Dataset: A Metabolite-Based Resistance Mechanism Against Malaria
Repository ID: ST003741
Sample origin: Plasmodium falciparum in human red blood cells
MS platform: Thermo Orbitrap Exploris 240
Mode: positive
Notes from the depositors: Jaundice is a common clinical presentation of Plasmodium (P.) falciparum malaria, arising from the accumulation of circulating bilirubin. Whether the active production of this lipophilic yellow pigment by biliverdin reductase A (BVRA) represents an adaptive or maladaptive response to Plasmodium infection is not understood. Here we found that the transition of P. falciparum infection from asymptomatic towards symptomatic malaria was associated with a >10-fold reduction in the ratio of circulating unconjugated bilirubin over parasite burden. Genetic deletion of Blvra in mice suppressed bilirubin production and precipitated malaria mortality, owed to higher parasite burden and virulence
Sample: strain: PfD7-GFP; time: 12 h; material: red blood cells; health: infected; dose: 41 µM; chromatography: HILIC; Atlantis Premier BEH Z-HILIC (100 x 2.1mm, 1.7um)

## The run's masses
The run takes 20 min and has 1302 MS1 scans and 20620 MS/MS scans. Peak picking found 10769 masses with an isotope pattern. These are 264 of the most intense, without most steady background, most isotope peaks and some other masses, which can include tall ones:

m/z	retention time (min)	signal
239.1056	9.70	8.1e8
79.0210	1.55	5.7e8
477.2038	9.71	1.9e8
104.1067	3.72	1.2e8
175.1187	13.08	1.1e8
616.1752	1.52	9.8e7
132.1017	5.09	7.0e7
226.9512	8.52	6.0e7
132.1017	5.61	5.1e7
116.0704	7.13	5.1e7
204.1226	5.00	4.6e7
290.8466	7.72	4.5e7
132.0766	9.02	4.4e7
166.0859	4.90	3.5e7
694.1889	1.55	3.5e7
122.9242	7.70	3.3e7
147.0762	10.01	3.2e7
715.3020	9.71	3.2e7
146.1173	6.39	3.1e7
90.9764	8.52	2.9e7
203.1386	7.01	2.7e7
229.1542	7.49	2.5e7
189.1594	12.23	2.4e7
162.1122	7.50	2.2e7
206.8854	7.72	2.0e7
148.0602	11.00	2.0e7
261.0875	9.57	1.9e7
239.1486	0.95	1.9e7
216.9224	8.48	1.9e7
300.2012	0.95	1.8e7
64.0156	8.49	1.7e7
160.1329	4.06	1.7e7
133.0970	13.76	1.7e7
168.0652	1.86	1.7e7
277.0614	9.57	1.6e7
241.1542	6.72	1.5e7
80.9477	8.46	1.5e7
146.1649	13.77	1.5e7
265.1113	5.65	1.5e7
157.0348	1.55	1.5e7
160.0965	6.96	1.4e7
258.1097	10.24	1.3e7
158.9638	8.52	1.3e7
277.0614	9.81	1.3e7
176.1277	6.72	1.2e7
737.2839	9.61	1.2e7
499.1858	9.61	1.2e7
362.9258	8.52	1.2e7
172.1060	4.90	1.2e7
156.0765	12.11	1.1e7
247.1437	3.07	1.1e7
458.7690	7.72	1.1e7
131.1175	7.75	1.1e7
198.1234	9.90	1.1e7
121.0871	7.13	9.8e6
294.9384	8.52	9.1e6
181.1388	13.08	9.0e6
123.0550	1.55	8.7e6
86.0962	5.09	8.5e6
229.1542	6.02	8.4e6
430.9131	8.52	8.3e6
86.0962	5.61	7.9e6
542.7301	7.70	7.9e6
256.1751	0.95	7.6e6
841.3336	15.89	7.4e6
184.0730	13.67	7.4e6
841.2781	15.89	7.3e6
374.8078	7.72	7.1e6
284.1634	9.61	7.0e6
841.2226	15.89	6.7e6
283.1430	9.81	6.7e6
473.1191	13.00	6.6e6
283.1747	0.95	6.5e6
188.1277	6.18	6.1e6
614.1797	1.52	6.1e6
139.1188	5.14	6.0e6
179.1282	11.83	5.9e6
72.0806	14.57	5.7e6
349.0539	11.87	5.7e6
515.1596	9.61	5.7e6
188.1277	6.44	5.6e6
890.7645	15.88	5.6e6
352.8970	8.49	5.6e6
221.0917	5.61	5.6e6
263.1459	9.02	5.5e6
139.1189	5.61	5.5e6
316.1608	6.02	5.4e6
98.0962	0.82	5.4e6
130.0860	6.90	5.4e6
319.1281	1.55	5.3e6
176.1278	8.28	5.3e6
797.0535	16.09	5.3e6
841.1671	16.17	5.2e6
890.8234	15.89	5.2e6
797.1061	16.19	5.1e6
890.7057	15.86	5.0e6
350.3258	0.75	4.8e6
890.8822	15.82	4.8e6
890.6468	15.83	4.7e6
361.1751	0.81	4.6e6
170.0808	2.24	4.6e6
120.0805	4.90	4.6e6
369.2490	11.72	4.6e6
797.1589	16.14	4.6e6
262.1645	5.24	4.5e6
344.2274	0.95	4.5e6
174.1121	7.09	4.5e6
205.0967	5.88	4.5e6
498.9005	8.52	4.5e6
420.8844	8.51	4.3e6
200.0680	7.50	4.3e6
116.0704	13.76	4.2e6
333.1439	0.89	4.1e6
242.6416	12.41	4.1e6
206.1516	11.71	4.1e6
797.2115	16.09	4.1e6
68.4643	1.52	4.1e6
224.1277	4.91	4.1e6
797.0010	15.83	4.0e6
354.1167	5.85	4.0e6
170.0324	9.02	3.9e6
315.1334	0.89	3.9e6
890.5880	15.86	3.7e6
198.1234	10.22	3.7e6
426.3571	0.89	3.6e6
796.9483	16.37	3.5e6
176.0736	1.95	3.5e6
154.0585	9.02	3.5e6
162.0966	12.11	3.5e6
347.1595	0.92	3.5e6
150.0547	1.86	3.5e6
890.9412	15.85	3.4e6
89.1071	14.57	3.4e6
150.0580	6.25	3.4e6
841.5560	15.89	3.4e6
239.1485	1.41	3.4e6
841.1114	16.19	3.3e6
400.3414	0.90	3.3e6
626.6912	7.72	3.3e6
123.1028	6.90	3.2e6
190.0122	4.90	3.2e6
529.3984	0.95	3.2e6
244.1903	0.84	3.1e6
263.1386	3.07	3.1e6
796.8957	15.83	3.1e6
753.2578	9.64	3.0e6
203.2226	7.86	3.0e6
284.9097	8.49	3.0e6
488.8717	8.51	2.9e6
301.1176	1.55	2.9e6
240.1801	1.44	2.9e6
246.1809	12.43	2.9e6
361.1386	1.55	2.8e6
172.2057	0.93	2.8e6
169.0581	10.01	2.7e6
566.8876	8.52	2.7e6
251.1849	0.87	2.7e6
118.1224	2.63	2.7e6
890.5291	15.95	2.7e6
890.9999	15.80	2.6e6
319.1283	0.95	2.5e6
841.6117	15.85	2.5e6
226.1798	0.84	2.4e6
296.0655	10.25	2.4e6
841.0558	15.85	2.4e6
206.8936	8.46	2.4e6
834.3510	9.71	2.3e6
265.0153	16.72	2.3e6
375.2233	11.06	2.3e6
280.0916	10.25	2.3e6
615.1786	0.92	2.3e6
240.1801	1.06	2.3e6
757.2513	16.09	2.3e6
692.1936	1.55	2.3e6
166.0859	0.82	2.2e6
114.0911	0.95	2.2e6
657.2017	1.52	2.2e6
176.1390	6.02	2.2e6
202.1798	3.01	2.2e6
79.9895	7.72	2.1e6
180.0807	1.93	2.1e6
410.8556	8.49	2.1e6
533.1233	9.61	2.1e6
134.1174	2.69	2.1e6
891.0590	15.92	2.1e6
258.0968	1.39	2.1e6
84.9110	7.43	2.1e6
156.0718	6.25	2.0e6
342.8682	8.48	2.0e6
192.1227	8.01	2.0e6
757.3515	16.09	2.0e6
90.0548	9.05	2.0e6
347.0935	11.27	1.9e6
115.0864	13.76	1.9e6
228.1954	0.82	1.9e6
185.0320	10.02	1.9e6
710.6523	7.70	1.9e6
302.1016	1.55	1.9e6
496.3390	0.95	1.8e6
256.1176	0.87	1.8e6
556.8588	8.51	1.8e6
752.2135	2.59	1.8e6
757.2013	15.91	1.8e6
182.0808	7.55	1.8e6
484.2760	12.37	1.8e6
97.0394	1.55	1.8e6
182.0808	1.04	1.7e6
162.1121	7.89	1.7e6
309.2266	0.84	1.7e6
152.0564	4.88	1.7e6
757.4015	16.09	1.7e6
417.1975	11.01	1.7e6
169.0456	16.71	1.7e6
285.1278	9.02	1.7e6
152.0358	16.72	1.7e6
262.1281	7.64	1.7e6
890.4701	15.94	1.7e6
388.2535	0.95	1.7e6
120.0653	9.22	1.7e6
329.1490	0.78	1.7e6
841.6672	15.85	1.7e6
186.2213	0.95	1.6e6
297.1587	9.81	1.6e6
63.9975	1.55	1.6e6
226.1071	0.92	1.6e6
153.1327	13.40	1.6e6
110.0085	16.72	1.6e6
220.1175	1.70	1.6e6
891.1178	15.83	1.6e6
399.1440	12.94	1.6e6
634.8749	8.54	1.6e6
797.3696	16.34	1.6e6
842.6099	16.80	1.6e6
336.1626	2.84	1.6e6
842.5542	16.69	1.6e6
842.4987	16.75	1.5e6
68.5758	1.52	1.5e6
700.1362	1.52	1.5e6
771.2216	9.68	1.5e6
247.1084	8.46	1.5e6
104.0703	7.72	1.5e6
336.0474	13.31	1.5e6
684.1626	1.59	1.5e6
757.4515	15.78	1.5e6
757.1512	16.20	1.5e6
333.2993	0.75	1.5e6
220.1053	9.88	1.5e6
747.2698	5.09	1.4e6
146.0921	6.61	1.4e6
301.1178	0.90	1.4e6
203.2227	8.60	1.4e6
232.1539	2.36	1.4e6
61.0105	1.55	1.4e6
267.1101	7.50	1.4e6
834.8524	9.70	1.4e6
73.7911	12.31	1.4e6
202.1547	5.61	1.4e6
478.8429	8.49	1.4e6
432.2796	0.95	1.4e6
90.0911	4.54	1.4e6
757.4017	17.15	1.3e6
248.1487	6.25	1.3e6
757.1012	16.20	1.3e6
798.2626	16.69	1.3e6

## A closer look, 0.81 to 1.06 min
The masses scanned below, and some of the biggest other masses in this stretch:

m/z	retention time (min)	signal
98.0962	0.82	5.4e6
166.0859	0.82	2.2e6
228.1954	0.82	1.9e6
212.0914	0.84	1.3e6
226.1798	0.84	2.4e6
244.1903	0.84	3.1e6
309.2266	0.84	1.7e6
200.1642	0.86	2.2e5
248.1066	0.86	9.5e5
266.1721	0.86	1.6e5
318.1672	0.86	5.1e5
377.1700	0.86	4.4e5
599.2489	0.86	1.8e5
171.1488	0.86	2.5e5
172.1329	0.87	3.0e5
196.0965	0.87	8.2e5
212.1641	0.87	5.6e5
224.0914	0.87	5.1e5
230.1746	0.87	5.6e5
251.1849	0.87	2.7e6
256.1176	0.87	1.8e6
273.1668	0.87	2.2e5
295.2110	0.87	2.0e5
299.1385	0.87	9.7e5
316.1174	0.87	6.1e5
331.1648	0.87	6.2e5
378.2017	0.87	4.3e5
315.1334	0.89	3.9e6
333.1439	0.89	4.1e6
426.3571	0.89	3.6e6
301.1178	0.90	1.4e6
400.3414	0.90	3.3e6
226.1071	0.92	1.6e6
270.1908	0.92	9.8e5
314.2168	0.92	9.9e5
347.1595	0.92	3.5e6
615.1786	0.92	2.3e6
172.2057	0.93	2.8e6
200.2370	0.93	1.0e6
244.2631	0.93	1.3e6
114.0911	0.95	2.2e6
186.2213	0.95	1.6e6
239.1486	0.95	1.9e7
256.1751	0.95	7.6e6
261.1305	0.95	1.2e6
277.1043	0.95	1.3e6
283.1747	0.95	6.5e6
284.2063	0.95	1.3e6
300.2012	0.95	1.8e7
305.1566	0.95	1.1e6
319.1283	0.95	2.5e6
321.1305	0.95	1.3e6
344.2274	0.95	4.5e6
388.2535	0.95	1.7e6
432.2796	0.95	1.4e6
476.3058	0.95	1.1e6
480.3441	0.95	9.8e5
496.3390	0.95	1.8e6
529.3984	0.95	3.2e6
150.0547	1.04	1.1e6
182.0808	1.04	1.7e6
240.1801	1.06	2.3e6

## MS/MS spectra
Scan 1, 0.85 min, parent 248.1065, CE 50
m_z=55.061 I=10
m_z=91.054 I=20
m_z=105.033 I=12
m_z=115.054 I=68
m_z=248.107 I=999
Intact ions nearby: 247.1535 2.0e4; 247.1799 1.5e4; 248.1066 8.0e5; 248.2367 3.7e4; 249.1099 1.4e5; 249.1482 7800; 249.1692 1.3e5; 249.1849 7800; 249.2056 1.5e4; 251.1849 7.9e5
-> Ion formula C17H14NO+; adduct and structure open.
Peaks:
  91.054 C7H7+ (loss of C10H7NO)
  105.033 C7H5O+ (loss of C10H9N)
  115.054 C9H7+ (loss of C8H7NO)
  248.107 C17H14NO+ precursor

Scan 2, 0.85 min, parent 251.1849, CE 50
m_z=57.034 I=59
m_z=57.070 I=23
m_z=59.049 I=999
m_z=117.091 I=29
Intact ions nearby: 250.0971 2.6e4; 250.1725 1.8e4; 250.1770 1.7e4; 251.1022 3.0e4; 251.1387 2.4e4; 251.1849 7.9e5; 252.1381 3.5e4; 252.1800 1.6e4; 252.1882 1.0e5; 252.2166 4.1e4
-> [M+H]+ of C12H26O5; best candidate, uncertain: Tetrapropylene glycol, CC(O)COC(C)COC(C)COC(C)CO.
Candidates for C12H26O5 [M+H]+, with the chance of each:
  53% Tetrapropylene glycol, CC(O)COC(C)COC(C)COC(C)CO
  7% CC(O)COCC(C)OC(C)COCC(C)O
  6% 1-[2-[2-(2-hydroxypropoxy)propoxy]propoxy]propan-2-ol, CC(O)COCC(C)OCC(C)OCC(C)O
  4% 3-[3-[3-(3-hydroxypropoxy)propoxy]propoxy]propan-1-ol, OCCCOCCCOCCCOCCCO
  30% something else
Peaks:
  57.034 C3H5O+
  59.049 C3H7O+ (loss of C9H20O4)

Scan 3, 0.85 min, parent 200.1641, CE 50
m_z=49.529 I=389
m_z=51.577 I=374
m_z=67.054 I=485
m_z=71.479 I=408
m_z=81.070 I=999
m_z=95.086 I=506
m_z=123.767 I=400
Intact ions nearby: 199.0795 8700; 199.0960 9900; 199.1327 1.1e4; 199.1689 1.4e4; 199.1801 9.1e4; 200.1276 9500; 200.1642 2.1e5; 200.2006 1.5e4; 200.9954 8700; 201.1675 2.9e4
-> Ion formula C11H22NO2+; adduct and structure open.
Peaks:
  67.054 C5H7+ (loss of C6H15NO2)
  81.070 C6H9+ (loss of C5H13NO2)
  95.086 C7H11+ (loss of C4H11NO2)

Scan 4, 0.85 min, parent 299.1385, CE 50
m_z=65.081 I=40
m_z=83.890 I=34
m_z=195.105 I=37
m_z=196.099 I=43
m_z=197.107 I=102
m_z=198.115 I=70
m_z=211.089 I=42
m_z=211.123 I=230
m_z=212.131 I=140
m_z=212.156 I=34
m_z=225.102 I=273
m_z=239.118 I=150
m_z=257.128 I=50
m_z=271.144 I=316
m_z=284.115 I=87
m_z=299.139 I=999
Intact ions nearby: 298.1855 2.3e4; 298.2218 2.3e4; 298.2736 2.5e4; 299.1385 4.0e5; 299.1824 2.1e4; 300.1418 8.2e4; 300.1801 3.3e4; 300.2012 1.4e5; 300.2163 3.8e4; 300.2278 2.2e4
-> Tentative composition C17H19N2O3+.
Peaks:
  196.099 C13H12N2+•
  197.107 C13H13N2+ (loss of C4H6O3)
  198.115 C13H14N2+•
  211.123 C14H15N2+ (loss of C3H4O3)
  212.131 C14H16N2+•
  225.102 C14H13N2O+ (loss of C3H6O2)
  239.118 C15H15N2O+ (loss of C2H4O2)
  257.128 C15H17N2O2+ (loss of C2H2O)
  271.144 C16H19N2O2+ (loss of CO)
  284.115 C16H16N2O3+•
  299.139 C17H19N2O3+ precursor

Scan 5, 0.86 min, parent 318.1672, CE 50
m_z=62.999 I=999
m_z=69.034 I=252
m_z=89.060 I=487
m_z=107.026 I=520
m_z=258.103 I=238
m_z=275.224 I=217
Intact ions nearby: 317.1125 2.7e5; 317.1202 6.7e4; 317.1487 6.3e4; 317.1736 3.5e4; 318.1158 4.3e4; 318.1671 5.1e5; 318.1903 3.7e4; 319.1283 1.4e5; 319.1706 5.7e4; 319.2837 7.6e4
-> Small ions: 89.060 C4H9O2+, 69.034 C4H5O+. No confident formula. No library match.

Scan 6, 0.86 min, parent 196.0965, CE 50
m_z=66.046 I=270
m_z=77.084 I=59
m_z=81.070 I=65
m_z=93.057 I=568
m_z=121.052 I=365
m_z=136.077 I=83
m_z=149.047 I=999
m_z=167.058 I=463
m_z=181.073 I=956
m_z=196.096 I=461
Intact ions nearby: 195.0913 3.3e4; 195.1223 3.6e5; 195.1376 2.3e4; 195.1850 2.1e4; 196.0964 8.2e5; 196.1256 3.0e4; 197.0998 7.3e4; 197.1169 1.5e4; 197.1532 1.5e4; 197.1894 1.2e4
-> C10H14NO3+; most likely C10H13NO3 as [M+H]+. No structure assigned. Likely class: Benzene and substituted derivatives.
Candidates for C10H13NO3 [M+H]+, with the chance of each:
  22% Damascenine, CNc1c(OC)cccc1C(=O)OC
  78% something else
Peaks:
  81.070 C6H9+ (loss of C4H5NO3)
  93.057 C6H7N+•
  121.052 C7H7NO+•
  149.047 C8H7NO2+•
  167.058 C8H9NO3+•
  181.073 C9H11NO3+•
  196.096 C10H14NO3+ precursor

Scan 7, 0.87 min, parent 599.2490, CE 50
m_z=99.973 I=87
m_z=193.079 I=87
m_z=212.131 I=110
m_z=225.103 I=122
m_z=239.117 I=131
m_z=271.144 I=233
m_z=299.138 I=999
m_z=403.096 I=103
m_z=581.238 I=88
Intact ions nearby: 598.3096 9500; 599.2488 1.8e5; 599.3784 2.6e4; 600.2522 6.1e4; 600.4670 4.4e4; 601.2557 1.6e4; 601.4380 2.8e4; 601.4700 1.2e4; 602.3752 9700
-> No confident formula. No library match.

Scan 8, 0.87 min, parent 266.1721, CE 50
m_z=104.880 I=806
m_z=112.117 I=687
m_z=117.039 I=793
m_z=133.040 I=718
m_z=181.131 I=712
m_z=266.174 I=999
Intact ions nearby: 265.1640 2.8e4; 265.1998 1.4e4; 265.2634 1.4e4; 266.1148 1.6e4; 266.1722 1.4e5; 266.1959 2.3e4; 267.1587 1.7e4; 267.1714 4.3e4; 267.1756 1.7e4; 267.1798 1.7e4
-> Ion formula C13H25NNaO3+; adduct and structure open. This ion alone may not settle the call. Some main peaks are unassigned, so the spectrum may be mixed.

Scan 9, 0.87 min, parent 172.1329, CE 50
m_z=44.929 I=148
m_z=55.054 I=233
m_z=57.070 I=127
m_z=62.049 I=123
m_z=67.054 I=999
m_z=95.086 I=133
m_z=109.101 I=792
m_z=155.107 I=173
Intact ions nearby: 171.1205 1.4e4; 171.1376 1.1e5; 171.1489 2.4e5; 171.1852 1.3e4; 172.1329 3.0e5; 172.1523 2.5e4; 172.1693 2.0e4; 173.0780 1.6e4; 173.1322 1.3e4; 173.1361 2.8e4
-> Ion formula C9H18NO2+; adduct and structure open.
Peaks:
  55.054 C4H7+ (loss of C5H11NO2)
  57.070 C4H9+ (loss of C5H9NO2)
  67.054 C5H7+ (loss of C4H11NO2)
  95.086 C7H11+ (loss of C2H7NO2)
  109.101 C8H13+ (loss of CH5NO2)
  155.107 C9H15O2+ (loss of NH3)

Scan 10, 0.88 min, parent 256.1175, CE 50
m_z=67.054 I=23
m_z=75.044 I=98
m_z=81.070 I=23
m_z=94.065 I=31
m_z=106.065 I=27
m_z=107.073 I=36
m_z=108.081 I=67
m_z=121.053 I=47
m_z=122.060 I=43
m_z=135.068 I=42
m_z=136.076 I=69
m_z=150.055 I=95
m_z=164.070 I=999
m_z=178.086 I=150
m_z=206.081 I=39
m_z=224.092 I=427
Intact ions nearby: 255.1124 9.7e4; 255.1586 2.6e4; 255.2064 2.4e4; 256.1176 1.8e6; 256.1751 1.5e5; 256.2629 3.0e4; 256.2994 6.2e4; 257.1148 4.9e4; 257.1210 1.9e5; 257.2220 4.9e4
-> Ion formula C12H18NO5+; adduct and structure open.
Peaks:
  75.044 C3H7O2+ (loss of C9H11NO3)
  108.081 C7H10N+ (loss of C5H8O5)
  122.060 C7H8NO+ (loss of C5H10O4)
  136.076 C8H10NO+ (loss of C4H8O4)
  150.055 C8H8NO2+ (loss of C4H10O3)
  164.070 C9H10NO2+ (loss of C3H8O3)
  178.086 C10H12NO2+ (loss of C2H6O3)
  224.092 C11H14NO4+ (loss of CH4O)

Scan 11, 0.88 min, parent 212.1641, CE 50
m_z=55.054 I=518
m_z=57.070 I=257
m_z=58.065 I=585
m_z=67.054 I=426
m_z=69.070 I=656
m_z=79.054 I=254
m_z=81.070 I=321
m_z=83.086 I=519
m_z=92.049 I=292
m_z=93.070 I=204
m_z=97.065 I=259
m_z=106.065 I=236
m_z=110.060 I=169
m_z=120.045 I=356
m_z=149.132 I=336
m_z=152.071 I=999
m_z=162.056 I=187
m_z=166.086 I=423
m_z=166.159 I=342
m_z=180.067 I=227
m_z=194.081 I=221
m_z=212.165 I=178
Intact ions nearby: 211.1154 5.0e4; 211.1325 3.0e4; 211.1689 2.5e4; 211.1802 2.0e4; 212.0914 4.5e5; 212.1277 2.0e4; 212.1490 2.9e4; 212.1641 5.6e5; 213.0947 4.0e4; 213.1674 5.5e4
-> Ion formula C12H22NO2+; adduct and structure open.
Peaks:
  55.054 C4H7+ (loss of C8H15NO2)
  57.070 C4H9+ (loss of C8H13NO2)
  58.065 C3H8N+ (loss of C9H14O2)
  67.054 C5H7+ (loss of C7H15NO2)
  69.070 C5H9+ (loss of C7H13NO2)
  79.054 C6H7+ (loss of C6H15NO2)
  81.070 C6H9+ (loss of C6H13NO2)
  83.086 C6H11+ (loss of C6H11NO2)
  92.049 C6H6N+
  93.070 C7H9+ (loss of C5H13NO2)
  97.065 C6H9O+ (loss of C6H13NO)
  106.065 C7H8N+
  110.060 C6H8NO+ (loss of C6H14O)
  149.132 C11H17+ (loss of CH5NO2)
  166.159 C11H20N+ (loss of CH2O2)
  212.165 C12H22NO2+ precursor

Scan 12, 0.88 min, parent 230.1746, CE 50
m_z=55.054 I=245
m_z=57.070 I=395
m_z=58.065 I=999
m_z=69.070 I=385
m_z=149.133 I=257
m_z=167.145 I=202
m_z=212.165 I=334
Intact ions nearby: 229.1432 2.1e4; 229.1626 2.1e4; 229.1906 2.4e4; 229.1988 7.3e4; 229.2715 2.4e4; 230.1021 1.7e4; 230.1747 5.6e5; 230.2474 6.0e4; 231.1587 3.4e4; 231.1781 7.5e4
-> Ion formula C12H24NO3+; adduct and structure open.
Peaks:
  55.054 C4H7+ (loss of C8H17NO3)
  57.070 C4H9+ (loss of C8H15NO3)
  58.065 C3H8N+ (loss of C9H16O3)
  69.070 C5H9+ (loss of C7H15NO3)
  149.133 C11H17+
  212.165 C12H22NO2+ (loss of H2O)

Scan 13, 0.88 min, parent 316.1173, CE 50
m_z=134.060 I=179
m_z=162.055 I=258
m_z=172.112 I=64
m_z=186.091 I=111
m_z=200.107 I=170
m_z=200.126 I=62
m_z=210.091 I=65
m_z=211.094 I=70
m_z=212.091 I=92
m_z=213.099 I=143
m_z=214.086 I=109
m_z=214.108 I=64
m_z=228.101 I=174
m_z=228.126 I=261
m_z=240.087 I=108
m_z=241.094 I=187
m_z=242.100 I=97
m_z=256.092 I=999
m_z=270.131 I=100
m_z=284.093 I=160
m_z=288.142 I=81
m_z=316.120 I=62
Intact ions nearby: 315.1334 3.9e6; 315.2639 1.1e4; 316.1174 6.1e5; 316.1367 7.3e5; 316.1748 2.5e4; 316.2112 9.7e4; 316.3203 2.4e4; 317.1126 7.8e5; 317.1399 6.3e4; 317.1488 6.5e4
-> Tentative composition C17H18NO5+. This ion alone may not settle the call. The spectrum may be mixed.

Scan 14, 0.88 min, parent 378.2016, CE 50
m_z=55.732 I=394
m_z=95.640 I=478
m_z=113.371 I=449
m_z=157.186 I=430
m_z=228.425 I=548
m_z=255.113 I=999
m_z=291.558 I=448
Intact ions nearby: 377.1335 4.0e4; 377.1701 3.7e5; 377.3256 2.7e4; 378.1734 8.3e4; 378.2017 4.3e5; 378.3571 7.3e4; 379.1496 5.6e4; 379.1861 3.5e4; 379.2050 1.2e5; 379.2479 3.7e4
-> Ion formula C19H28N3O5+; adduct and structure open. This ion alone may not settle the call. Some main peaks are unassigned, so the spectrum may be mixed.

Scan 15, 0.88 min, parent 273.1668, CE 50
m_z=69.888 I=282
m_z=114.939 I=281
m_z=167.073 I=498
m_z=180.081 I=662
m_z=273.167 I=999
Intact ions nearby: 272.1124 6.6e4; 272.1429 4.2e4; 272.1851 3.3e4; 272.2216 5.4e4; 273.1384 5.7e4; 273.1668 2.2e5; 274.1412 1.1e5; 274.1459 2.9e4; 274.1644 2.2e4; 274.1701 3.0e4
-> Comes out with scan 2, and the two masses fit one molecule, C12H26O5, as [M+H]+ there and [M+Na]+ here. The ion is then C12H26NaO5+.

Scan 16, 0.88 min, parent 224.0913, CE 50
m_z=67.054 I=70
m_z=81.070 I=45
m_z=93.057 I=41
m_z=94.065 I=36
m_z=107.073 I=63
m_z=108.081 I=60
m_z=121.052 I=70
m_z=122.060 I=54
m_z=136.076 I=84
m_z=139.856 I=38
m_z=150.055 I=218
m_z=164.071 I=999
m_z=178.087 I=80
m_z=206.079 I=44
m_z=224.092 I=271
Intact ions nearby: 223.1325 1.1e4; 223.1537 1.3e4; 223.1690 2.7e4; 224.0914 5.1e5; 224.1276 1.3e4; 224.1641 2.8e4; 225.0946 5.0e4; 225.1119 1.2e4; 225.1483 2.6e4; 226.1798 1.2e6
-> Appears at about the same time as scan 10, whose fragments include this mass, so it may be a piece formed before the scan. From this scan alone: Ion formula C11H14NO4+; adduct and structure open.
Peaks:
  67.054 C5H7+ (loss of C6H7NO4)
  81.070 C6H9+ (loss of C5H5NO4)
  108.081 C7H10N+ (loss of C4H4O4)
  122.060 C7H8NO+ (loss of C4H6O3)
  136.076 C8H10NO+ (loss of C3H4O3)
  150.055 C8H8NO2+ (loss of C3H6O2)
  164.071 C9H10NO2+ (loss of C2H4O2)
  178.087 C10H12NO2+ (loss of CH2O2)
  224.092 C11H14NO4+ precursor

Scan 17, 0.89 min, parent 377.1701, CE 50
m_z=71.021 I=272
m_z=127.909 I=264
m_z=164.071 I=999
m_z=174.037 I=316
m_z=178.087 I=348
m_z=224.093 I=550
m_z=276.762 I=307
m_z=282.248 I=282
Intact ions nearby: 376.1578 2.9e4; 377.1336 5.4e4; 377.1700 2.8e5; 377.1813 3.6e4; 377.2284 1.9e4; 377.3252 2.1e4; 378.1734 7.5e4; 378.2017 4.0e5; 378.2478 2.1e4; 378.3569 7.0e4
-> Tentative composition C19H25N2O6+. This ion alone may not settle the call.

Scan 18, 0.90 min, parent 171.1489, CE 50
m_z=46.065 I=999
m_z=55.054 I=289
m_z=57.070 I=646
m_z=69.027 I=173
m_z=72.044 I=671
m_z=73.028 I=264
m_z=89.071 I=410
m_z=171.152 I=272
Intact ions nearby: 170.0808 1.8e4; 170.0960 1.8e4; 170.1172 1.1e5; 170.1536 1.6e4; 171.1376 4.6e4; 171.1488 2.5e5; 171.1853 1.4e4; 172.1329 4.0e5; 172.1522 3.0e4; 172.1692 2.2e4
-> C9H19N2O+; most likely C9H18N2O as [M+H]+. No structure assigned.
Candidates for C9H18N2O [M+H]+, with the chance of each:
  19% 3-Cyclohexyl-1,1-dimethylurea, CN(C)C(=O)NC1CCCCC1
  81% something else
Peaks:
  46.065 C2H8N+ (loss of C7H11NO)
  55.054 C4H7+ (loss of C5H12N2O)
  57.070 C4H9+ (loss of C5H10N2O)
  72.044 C3H6NO+ (loss of C6H13N)
  89.071 C3H9N2O+ (loss of C6H10)

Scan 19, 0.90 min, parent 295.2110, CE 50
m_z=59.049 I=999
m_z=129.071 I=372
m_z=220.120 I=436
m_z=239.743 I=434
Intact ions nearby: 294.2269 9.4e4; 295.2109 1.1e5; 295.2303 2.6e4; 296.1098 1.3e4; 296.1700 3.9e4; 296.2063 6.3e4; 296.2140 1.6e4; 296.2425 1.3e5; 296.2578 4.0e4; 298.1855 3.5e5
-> Tentative composition C14H31O6+.
Peaks:
  59.049 C3H7O+
  129.071 C10H9+

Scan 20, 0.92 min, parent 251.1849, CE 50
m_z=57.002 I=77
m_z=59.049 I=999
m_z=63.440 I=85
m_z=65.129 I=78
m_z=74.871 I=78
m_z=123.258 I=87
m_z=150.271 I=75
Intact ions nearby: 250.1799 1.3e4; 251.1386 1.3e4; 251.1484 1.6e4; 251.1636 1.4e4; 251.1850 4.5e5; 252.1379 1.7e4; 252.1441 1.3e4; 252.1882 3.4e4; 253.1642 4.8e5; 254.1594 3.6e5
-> C12H27O5+; most likely C12H26O5 as [M+H]+. No structure assigned. This scan alone may not settle the call.
Candidates for C12H26O5 [M+H]+, with the chance of each:
  47% Tetrapropylene glycol, CC(O)COC(C)COC(C)COC(C)CO
  5% CC(O)COC(C)COCC(C)OCC(C)O
  4% 1-[2-[2-(2-hydroxypropoxy)propoxy]propoxy]propan-2-ol, CC(O)COCC(C)OCC(C)OCC(C)O
  4% CC(O)COCC(C)OC(C)COCC(C)O
  4% 3-[3-[3-(3-hydroxypropoxy)propoxy]propoxy]propan-1-ol, OCCCOCCCOCCCOCCCO
  36% something else
Peaks:
  59.049 C3H7O+ (loss of C9H20O4)

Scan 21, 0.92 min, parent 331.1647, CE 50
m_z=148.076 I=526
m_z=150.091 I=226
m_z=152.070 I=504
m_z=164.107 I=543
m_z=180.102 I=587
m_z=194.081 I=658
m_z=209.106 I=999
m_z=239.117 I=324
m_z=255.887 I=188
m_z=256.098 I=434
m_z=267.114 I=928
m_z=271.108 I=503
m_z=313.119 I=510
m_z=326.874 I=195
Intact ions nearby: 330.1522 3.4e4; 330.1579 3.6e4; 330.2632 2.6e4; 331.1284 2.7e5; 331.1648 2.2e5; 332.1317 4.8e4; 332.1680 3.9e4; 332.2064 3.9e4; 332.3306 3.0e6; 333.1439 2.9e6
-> Tentative composition C18H23N2O4+. The spectrum may be mixed.
Peaks:
  148.076 C9H10NO+ (loss of C9H13NO3)
  150.091 C9H12NO+ (loss of C9H11NO3)
  152.070 C8H10NO2+ (loss of C10H13NO2)
  164.107 C10H14NO+ (loss of C8H9NO3)
  180.102 C10H14NO2+ (loss of C8H9NO2)
  194.081 C10H12NO3+ (loss of C8H11NO)
  267.114 C16H15N2O2+
  271.108 C15H15N2O3+ (loss of C3H8O)

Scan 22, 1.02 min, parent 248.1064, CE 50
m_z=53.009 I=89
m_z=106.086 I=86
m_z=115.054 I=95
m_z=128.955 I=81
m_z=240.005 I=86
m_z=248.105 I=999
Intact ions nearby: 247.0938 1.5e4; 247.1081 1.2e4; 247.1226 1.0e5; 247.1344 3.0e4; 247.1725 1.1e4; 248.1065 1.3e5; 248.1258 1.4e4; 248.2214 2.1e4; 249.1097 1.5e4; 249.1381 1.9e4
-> Ion formula C17H14NO+; adduct and structure open. This scan alone may not settle the call.

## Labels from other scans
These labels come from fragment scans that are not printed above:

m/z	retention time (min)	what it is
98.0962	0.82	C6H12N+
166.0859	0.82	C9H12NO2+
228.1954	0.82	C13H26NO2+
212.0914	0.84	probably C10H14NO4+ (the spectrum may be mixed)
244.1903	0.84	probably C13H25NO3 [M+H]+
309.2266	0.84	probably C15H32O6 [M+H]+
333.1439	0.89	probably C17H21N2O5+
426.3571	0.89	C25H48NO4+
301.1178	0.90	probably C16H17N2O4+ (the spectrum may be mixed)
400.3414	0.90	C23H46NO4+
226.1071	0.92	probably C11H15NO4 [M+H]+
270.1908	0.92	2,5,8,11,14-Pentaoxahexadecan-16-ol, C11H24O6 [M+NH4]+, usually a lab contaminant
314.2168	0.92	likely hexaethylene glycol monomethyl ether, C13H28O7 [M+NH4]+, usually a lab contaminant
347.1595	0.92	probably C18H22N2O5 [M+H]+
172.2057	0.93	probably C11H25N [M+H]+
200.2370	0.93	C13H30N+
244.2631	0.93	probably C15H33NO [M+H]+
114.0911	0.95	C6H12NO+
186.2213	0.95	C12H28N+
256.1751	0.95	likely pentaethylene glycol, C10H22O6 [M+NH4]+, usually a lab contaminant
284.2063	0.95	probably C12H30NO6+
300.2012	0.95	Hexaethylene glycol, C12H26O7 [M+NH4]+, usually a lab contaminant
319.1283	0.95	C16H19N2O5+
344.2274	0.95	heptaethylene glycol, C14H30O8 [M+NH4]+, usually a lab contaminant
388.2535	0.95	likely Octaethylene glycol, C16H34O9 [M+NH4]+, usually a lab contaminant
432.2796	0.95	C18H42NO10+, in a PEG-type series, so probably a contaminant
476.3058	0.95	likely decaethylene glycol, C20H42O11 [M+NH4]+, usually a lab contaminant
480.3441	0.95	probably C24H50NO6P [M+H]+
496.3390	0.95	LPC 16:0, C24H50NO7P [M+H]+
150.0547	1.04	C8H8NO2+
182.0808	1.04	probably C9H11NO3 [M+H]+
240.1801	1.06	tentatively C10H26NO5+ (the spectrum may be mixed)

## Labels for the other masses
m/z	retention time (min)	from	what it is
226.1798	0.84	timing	probably [M+H-H2O]+ of the molecule that gives 244.1903 (C13H25NO3)
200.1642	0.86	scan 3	C11H22NO2+
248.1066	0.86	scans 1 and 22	C17H14NO+
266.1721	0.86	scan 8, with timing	probably [M+Na]+ of the molecule that gives 244.1903 (C13H25NO3)
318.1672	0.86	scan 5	not assigned
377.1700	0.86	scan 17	tentatively C19H25N2O6+
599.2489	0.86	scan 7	not assigned
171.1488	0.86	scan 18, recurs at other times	probably C9H18N2O [M+H]+ (perhaps background, or a peak's tail)
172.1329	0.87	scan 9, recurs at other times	C9H18NO2+ (perhaps background, or a peak's tail)
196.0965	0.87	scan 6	probably C10H13NO3 [M+H]+
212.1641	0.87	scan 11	C12H22NO2+
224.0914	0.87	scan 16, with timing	C11H14NO4+, probably an in-source fragment of the molecule that gives 256.1176 (C12H18NO5+)
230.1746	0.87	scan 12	C12H24NO3+
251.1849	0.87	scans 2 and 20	tentatively Tetrapropylene glycol, C12H26O5 [M+H]+, usually a lab contaminant
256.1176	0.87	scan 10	C12H18NO5+
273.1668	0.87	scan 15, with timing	probably [M+Na]+ of the molecule that gives 251.1849 (tentatively Tetrapropylene glycol), usually a lab contaminant
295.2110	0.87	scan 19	tentatively C14H31O6+
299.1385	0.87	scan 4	tentatively C17H19N2O3+
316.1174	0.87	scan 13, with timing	probably [M+H-NH3]+ of the molecule that gives 333.1439 (C17H20N2O5)
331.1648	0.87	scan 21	tentatively C18H23N2O4+ (the spectrum may be mixed)
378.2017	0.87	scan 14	probably C19H28N3O5+ (the spectrum may be mixed)
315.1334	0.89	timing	probably [M+H-H2O]+ of the molecule that gives 333.1439 (C17H20N2O5)
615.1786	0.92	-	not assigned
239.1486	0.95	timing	probably [M+H]+ of the molecule that gives 256.1751 (likely pentaethylene glycol), usually a lab contaminant
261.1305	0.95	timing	probably [M+Na]+ of the molecule that gives 256.1751 (likely pentaethylene glycol), usually a lab contaminant
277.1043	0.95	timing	probably [M+K]+ of the molecule that gives 256.1751 (likely pentaethylene glycol), usually a lab contaminant
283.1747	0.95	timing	probably [M+H]+ of the molecule that gives 300.2012 (Hexaethylene glycol), usually a lab contaminant
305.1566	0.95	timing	probably [M+Na]+ of the molecule that gives 300.2012 (Hexaethylene glycol), usually a lab contaminant
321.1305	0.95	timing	probably [M+K]+ of the molecule that gives 300.2012 (Hexaethylene glycol), usually a lab contaminant
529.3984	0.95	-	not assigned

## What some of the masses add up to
- At 0.84 min, 3 masses probably come from one molecule, C13H25NO3: 244.1903 [M+H]+, 266.1721 [M+Na]+ and 226.1798 [M+H-H2O]+.
- At 0.87 min, 2 masses probably come from one molecule, tentatively Tetrapropylene glycol (C12H26O5), usually a lab contaminant: 251.1849 [M+H]+ and 273.1668 [M+Na]+.
- At 0.89 min, 3 masses probably come from one molecule, C17H20N2O5: 333.1439 [M+H]+, 315.1334 [M+H-H2O]+ and 316.1174 [M+H-NH3]+.
- At 0.95 min, 4 masses probably come from one molecule, Hexaethylene glycol (C12H26O7), usually a lab contaminant: 300.2012 [M+NH4]+, 283.1747 [M+H]+, 305.1566 [M+Na]+ and 321.1305 [M+K]+.
- At 0.95 min, 4 masses probably come from one molecule, likely pentaethylene glycol (C10H22O6), usually a lab contaminant: 256.1751 [M+NH4]+, 239.1486 [M+H]+, 261.1305 [M+Na]+ and 277.1043 [M+K]+.